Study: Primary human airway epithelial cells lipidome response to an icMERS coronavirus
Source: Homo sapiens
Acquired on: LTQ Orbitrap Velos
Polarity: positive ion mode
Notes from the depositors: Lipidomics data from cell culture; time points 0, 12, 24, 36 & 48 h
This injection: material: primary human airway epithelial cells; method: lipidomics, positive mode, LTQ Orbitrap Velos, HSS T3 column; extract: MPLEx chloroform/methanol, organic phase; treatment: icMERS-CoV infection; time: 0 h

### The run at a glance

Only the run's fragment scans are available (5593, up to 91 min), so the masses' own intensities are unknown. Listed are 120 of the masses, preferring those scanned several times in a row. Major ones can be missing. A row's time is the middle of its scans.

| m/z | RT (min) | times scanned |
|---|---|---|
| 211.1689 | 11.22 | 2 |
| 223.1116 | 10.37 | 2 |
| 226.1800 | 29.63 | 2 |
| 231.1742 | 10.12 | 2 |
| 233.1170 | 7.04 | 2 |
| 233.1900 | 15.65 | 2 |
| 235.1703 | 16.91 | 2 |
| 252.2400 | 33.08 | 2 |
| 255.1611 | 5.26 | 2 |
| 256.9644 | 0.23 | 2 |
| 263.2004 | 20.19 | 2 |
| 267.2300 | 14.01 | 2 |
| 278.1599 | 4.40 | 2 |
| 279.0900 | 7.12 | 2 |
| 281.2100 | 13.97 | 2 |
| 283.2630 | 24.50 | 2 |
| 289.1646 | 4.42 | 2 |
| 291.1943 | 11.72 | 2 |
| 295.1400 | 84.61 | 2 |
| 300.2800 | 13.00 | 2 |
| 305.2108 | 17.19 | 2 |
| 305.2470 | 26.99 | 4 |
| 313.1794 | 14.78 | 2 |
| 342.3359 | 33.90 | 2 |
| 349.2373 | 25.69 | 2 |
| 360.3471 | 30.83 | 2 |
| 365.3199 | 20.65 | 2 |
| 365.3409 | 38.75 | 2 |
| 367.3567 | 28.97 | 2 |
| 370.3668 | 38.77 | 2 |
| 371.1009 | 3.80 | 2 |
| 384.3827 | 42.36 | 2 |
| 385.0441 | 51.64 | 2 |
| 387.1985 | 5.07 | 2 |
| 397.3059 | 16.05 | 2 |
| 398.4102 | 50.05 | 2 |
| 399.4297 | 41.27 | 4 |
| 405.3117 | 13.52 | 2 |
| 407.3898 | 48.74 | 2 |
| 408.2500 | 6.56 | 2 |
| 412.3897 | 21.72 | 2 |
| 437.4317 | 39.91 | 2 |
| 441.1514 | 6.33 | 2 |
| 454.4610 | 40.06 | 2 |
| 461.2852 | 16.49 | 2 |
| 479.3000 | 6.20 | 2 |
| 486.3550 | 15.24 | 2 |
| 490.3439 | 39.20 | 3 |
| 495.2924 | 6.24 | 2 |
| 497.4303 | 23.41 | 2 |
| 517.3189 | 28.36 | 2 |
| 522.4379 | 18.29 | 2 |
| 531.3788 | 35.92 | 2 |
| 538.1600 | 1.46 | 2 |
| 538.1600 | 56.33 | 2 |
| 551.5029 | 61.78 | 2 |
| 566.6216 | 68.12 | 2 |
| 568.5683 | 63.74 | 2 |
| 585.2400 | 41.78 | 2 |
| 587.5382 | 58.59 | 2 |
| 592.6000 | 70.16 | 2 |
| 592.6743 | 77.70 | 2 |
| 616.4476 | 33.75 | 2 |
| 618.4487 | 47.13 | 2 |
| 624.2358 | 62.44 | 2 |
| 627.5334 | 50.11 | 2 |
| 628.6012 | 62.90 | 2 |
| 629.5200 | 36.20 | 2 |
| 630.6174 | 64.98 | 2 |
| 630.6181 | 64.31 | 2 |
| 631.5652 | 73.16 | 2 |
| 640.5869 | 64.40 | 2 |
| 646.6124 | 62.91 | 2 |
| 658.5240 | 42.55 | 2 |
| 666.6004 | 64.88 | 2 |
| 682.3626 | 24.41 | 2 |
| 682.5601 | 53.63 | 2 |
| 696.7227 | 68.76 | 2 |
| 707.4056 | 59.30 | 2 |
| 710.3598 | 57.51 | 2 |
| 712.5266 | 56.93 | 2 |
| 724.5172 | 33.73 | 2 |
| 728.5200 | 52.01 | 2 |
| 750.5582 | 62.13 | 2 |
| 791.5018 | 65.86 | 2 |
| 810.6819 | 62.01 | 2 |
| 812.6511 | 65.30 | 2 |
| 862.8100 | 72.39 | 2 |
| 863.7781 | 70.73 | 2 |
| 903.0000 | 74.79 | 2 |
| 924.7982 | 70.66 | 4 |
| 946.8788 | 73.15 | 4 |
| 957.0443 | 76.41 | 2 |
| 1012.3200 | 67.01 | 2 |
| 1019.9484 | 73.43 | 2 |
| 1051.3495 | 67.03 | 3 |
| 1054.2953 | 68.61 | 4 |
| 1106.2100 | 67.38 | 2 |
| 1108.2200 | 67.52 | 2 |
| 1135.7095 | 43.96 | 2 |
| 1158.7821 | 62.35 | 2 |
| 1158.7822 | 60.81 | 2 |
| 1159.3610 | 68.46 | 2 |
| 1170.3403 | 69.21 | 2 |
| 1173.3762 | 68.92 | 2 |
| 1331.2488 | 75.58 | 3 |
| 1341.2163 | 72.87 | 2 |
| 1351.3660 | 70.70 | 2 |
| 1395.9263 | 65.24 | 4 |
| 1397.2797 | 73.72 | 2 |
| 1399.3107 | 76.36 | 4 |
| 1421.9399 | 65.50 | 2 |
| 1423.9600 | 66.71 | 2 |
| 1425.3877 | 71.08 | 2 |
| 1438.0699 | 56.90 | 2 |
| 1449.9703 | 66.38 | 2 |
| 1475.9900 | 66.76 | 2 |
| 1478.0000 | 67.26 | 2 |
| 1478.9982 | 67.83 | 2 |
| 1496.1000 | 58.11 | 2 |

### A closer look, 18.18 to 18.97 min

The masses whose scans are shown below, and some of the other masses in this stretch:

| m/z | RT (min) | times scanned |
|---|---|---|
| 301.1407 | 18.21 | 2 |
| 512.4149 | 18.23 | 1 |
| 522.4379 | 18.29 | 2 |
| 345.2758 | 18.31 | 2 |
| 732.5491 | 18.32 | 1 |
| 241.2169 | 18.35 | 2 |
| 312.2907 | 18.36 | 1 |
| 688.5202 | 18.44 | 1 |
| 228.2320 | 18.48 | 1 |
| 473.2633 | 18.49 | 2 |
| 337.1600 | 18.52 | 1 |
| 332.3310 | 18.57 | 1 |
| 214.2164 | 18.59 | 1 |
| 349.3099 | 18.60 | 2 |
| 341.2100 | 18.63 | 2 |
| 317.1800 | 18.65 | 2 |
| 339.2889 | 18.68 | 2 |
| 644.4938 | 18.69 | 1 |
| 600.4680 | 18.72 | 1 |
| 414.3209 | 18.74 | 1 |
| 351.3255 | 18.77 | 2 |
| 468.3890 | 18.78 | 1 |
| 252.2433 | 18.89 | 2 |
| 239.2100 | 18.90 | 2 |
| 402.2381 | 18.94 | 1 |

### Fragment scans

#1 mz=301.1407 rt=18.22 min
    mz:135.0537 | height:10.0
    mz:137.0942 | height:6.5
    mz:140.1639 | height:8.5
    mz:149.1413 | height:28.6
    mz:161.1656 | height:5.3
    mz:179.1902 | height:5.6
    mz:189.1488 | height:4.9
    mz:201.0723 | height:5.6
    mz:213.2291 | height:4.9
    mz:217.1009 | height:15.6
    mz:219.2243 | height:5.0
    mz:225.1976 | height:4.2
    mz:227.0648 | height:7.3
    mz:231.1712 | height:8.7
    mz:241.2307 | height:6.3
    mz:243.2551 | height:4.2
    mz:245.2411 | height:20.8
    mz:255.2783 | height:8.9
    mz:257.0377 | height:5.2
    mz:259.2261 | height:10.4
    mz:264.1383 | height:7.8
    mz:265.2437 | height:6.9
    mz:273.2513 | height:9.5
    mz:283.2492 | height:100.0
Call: Ion formula probably C16H22NaO4+. Much of the strong signal is not assigned to this ion.

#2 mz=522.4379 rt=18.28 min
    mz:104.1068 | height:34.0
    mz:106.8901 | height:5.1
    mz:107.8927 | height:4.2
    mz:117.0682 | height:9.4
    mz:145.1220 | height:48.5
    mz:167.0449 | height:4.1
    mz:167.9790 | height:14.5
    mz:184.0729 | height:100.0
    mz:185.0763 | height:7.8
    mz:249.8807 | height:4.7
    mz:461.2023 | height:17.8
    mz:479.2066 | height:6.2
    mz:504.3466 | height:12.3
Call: Small ions: 145.1220 C8H17O2+, 104.1068 C5H14NO+. Possible markers: 104.1068 (choline). Formula: undetermined. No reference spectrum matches.

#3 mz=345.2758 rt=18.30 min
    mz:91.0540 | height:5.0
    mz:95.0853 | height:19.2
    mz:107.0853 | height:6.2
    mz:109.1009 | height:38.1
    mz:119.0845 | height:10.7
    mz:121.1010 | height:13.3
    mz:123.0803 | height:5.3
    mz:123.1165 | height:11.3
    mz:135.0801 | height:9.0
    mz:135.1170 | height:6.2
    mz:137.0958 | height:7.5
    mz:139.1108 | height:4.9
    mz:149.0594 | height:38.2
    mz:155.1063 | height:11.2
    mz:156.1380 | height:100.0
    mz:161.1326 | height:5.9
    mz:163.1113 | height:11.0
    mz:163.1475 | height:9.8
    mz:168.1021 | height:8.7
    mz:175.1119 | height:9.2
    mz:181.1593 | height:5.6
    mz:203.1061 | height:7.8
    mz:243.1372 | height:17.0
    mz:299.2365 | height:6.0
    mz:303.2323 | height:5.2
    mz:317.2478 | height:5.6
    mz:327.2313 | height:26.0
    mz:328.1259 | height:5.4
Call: Small ions: 163.1475 C12H19+, 156.1380 C9H18NO+, 155.1063 C9H15O2+, 137.0958 C9H13O+, 135.1170 C10H15+, 123.1165 C9H15+, 123.0803 C8H11O+, 121.1010 C9H13+, 109.1009 C8H13+, 107.0853 C8H11+, 95.0853 C7H11+, 91.0540 C7H7+. Formula: undetermined. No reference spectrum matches.

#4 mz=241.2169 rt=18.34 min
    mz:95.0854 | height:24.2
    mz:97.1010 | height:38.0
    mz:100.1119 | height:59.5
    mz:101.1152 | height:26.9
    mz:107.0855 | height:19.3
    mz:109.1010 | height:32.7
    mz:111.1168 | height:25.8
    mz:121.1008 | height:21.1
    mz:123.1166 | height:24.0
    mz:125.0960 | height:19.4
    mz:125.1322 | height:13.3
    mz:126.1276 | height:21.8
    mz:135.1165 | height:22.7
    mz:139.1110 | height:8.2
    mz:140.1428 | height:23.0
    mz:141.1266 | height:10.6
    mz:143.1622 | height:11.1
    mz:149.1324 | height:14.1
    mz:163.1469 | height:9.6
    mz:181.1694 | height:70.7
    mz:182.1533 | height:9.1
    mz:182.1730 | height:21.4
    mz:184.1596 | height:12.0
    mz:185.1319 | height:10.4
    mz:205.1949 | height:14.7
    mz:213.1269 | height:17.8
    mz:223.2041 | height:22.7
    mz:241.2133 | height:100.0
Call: Ion C15H29O2+, likely [M+H]+ of C15H28O2; structure open.

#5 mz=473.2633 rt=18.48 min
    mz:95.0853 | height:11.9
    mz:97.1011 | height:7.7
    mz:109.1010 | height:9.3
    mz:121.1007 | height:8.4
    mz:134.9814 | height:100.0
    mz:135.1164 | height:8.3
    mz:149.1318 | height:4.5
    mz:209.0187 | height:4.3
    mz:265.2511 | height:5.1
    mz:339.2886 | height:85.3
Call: Tentatively CCCCCCCCC=CCCCCCCCC(=O)OCC(O)COP(=O)(O)OC or a related isomer (C22H43O7P, [M+Na]+). Class: Glycerophospholipids.
Peaks:
95.0853: C7H11+
97.1011: C7H13+
109.1010: C8H13+
121.1007: C9H13+
134.9814: CH5NaO4P+
135.1164: C10H15+
149.1318: C11H17+
209.0187: C4H11NaO6P+
339.2886: C21H39O3+ (loss of CH4NaO4P)
Candidates for C22H43O7P [M+Na]+, with the chance of each:
CCCCCCCCC=CCCCCCCCC(=O)OCC(O)COP(=O)(O)OC (0.36)
CCCCCCCCC=CCCCCCCCC(=O)OC(CO)COP(=O)(O)OC (0.16)
something else (0.48)

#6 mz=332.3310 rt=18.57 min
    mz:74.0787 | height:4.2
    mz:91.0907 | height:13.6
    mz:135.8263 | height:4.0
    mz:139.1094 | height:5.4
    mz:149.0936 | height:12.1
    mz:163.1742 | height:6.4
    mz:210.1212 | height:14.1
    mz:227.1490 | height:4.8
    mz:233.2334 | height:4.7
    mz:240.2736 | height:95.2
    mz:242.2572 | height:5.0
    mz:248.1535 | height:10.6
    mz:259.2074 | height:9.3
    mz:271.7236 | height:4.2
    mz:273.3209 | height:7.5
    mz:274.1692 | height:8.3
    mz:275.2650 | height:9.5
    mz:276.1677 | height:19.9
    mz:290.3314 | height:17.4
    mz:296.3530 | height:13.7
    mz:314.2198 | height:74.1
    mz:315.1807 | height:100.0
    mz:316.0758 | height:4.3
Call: Ion formula probably C23H42N+.

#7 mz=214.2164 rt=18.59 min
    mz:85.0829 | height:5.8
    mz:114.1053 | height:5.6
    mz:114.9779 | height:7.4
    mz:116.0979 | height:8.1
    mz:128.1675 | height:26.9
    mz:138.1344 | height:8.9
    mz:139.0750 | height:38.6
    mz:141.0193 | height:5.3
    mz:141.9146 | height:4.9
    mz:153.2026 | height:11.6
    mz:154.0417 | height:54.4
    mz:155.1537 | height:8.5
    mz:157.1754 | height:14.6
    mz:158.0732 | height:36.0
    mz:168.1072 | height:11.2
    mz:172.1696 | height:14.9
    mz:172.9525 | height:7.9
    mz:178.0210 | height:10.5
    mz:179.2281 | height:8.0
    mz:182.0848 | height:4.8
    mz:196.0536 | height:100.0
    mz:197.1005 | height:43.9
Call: Precursor loses C3H6 to 172.1696. Small ions: 172.1696 C10H22NO+, 155.1537 C9H19N2+. Formula: undetermined. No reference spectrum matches.

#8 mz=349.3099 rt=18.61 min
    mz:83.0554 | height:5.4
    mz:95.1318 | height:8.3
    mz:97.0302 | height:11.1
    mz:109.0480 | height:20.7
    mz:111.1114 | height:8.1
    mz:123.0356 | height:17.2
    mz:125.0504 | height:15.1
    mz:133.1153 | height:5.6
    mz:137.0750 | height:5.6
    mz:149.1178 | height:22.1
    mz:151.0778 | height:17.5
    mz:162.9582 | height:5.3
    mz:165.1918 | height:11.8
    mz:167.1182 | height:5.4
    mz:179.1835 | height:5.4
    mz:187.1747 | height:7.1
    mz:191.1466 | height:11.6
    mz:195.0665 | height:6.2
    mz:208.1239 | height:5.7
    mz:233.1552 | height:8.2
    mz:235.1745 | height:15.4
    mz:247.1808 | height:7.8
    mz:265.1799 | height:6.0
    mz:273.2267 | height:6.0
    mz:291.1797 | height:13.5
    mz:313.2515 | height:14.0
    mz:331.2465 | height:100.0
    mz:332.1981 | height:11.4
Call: Ion formula C23H41O2+; adduct and structure open. This scan alone may not settle the call. Much of the strong signal is not assigned to this ion.

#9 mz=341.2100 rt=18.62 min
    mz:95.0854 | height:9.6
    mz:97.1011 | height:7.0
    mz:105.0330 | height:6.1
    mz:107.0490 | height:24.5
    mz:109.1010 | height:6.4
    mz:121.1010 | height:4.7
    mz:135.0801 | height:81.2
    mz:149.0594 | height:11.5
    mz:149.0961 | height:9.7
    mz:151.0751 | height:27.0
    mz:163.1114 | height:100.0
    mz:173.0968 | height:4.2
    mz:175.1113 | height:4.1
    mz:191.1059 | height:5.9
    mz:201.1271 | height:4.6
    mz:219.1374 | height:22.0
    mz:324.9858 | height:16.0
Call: Ion C22H29O3+, likely [M+H]+ of C22H28O3; structure open.
Peaks:
95.0854: C7H11+
97.1011: C7H13+
105.0330: C7H5O+
107.0490: C7H7O+
109.1010: C8H13+
121.1010: C9H13+
135.0801: C9H11O+
149.0594: C9H9O2+ (loss of C13H20O)
149.0961: C10H13O+ (loss of C12H16O2)
151.0751: C9H11O2+ (loss of C13H18O)
163.1114: C11H15O+ (loss of C11H14O2)
173.0968: C12H13O+ (loss of C10H16O2)
175.1113: C12H15O+ (loss of C10H14O2)
191.1059: C12H15O2+ (loss of C10H14O)
201.1271: C14H17O+ (loss of C8H12O2)
219.1374: C14H19O2+ (loss of C8H10O)

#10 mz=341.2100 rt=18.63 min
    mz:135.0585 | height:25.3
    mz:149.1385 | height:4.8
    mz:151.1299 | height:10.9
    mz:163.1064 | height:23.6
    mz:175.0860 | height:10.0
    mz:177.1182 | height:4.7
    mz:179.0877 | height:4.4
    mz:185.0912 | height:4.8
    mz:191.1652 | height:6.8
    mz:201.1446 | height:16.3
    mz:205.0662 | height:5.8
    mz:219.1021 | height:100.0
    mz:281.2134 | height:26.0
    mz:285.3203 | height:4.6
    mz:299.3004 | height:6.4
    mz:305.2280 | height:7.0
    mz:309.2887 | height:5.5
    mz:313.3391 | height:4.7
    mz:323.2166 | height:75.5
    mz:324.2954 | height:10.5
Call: Ion formula probably C22H29O3+.

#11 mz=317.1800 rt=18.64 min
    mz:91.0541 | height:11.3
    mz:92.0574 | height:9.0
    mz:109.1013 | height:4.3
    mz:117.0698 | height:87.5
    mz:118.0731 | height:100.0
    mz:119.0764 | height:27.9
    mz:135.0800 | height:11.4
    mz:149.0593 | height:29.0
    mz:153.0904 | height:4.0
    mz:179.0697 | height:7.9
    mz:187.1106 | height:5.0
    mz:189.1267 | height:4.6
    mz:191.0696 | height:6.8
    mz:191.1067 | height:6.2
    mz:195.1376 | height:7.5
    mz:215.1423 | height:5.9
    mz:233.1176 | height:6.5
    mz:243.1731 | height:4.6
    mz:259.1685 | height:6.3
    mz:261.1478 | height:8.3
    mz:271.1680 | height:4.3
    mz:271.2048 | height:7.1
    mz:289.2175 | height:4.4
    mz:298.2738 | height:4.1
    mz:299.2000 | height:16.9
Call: Small ions: 117.0698 C9H9+, 91.0541 C7H7+. Formula: undetermined. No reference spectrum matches.

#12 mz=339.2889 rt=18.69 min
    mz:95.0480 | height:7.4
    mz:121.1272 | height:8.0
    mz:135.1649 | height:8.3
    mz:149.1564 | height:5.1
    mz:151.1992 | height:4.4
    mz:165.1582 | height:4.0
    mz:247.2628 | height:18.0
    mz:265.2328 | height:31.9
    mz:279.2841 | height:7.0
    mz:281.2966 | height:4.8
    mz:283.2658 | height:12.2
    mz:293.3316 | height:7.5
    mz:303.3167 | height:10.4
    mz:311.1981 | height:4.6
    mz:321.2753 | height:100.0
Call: Ion formula probably C21H39O3+.

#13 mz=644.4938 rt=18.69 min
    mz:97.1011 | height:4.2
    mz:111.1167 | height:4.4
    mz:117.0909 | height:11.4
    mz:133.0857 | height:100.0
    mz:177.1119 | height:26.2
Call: Tentatively CCCCCCCCCCCCOCCOCCOCCOCCOCCOCCOCCOCCOCCOCCO or a related isomer (C32H66O11, [M+NH4]+). Class: Organooxygen compounds.
Peaks:
97.1011: C7H13+
111.1167: C8H15+
117.0909: C6H13O2+
133.0857: C6H13O3+
177.1119: C8H17O4+

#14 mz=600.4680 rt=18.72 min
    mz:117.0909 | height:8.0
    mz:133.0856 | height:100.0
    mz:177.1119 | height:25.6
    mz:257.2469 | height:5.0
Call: Likely Polidocanol, CCCCCCCCCCCCOCCOCCOCCOCCOCCOCCOCCOCCOCCO or a close isomer (C30H62O10, [M+NH4]+). Class: Organooxygen compounds.
Peaks:
117.0909: C6H13O2+
133.0856: C6H13O3+
177.1119: C8H17O4+
257.2469: C16H33O2+

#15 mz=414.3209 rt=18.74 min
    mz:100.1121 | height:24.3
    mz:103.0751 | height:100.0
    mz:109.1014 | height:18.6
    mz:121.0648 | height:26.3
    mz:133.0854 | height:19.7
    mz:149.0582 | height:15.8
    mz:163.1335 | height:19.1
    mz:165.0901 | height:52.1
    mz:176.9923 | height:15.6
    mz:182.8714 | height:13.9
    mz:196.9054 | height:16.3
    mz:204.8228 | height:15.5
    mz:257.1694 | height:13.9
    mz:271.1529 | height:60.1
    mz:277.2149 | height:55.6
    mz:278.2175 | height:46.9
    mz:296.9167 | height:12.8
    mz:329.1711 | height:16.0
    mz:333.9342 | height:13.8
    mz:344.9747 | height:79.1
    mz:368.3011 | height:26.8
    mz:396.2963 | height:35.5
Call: Ion formula C23H44NO5+; adduct and structure open.

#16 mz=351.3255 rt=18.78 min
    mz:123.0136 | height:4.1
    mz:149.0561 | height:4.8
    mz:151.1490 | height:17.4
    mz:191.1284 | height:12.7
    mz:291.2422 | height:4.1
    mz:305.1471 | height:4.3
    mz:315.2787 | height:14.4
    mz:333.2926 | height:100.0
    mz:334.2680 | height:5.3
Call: Ion formula probably C23H43O2+. This scan alone may not settle the call. Much of the strong signal is not assigned to this ion.

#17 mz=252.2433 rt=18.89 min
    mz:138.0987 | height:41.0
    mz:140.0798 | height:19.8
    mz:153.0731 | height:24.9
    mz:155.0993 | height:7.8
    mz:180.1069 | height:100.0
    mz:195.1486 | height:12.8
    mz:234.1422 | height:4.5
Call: Ion formula C15H30N3+; adduct and structure open. This scan alone may not settle the call. Much of the strong signal is not assigned to this ion.

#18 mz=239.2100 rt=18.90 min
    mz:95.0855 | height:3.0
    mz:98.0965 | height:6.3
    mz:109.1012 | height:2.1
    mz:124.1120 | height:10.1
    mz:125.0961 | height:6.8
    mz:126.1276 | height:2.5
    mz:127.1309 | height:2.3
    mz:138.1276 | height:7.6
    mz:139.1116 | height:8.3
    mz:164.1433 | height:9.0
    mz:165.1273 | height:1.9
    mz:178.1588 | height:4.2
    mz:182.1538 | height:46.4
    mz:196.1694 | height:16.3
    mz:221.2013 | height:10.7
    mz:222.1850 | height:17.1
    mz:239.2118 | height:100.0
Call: Ion C14H27N2O+, likely [M+H]+ of C14H26N2O; structure open.
Peaks:
95.0855: C7H11+ (loss of C7H16N2O)
98.0965: C6H12N+ (loss of C8H15NO)
109.1012: C8H13+ (loss of C6H14N2O)
124.1120: C8H14N+ (loss of C6H13NO)
125.0961: C8H13O+ (loss of C6H14N2)
126.1276: C8H16N+ (loss of C6H11NO)
138.1276: C9H16N+ (loss of C5H11NO)
139.1116: C9H15O+ (loss of C5H12N2)
164.1433: C11H18N+ (loss of C3H9NO)
165.1273: C11H17O+ (loss of C3H10N2)
178.1588: C12H20N+ (loss of C2H7NO)
182.1538: C11H20NO+ (loss of C3H7N)
196.1694: C12H22NO+ (loss of C2H5N)
221.2013: C14H25N2+ (loss of H2O)
222.1850: C14H24NO+ (loss of NH3)
239.2118: C14H27N2O+ (precursor)

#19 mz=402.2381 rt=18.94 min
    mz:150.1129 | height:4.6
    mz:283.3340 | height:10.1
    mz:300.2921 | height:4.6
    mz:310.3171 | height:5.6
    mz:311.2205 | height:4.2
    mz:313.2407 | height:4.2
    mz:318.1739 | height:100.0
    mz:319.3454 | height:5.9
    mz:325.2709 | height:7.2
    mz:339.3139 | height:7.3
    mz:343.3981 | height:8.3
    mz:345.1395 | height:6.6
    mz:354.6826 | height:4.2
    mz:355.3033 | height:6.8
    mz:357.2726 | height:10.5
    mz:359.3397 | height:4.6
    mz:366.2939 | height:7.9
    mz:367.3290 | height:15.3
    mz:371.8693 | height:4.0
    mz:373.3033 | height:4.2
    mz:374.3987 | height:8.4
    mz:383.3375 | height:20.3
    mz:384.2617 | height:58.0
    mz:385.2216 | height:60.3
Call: Ion formula probably C22H32N3O4+.

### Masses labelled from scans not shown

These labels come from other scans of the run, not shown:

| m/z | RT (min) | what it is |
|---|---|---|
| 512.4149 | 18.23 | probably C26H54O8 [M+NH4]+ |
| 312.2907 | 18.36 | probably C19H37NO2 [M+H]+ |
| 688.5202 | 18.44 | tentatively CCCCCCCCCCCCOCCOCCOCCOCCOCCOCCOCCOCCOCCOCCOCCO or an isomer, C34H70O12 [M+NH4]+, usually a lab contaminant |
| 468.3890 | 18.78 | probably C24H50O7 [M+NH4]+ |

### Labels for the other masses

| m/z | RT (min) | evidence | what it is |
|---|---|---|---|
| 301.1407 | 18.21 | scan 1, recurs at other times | tentatively C16H22NaO4+ (the spectrum may be mixed) (perhaps background, or a peak's tail) |
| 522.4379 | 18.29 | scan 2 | no label |
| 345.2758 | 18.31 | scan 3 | no label |
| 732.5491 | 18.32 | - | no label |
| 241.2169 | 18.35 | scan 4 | probably C15H28O2 [M+H]+ |
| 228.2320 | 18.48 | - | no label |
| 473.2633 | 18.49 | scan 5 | tentatively CCCCCCCCC=CCCCCCCCC(=O)OCC(O)COP(=O)(O)OC or an isomer, C22H43O7P [M+Na]+ |
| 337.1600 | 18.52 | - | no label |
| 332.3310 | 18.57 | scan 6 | tentatively C23H42N+ |
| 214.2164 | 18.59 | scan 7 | no label |
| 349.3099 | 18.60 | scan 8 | probably C23H41O2+ (the spectrum may be mixed) |
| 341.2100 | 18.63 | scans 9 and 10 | probably C22H28O3 [M+H]+ |
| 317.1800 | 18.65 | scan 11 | no label |
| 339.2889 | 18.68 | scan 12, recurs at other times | tentatively C21H39O3+ (perhaps background, or a peak's tail) |
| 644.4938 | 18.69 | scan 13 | tentatively CCCCCCCCCCCCOCCOCCOCCOCCOCCOCCOCCOCCOCCOCCO or an isomer, C32H66O11 [M+NH4]+, usually a lab contaminant |
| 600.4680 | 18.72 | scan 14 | likely Polidocanol or an isomer, C30H62O10 [M+NH4]+, usually a lab contaminant |
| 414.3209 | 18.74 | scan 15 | probably C23H44NO5+ |
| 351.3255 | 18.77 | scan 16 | tentatively C23H43O2+ (the spectrum may be mixed) |
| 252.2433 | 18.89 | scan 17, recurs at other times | probably C15H30N3+ (the spectrum may be mixed) (perhaps background, or a peak's tail) |
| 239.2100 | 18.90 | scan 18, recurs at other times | probably C14H26N2O [M+H]+ (perhaps background, or a peak's tail) |
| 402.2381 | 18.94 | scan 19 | tentatively C22H32N3O4+ |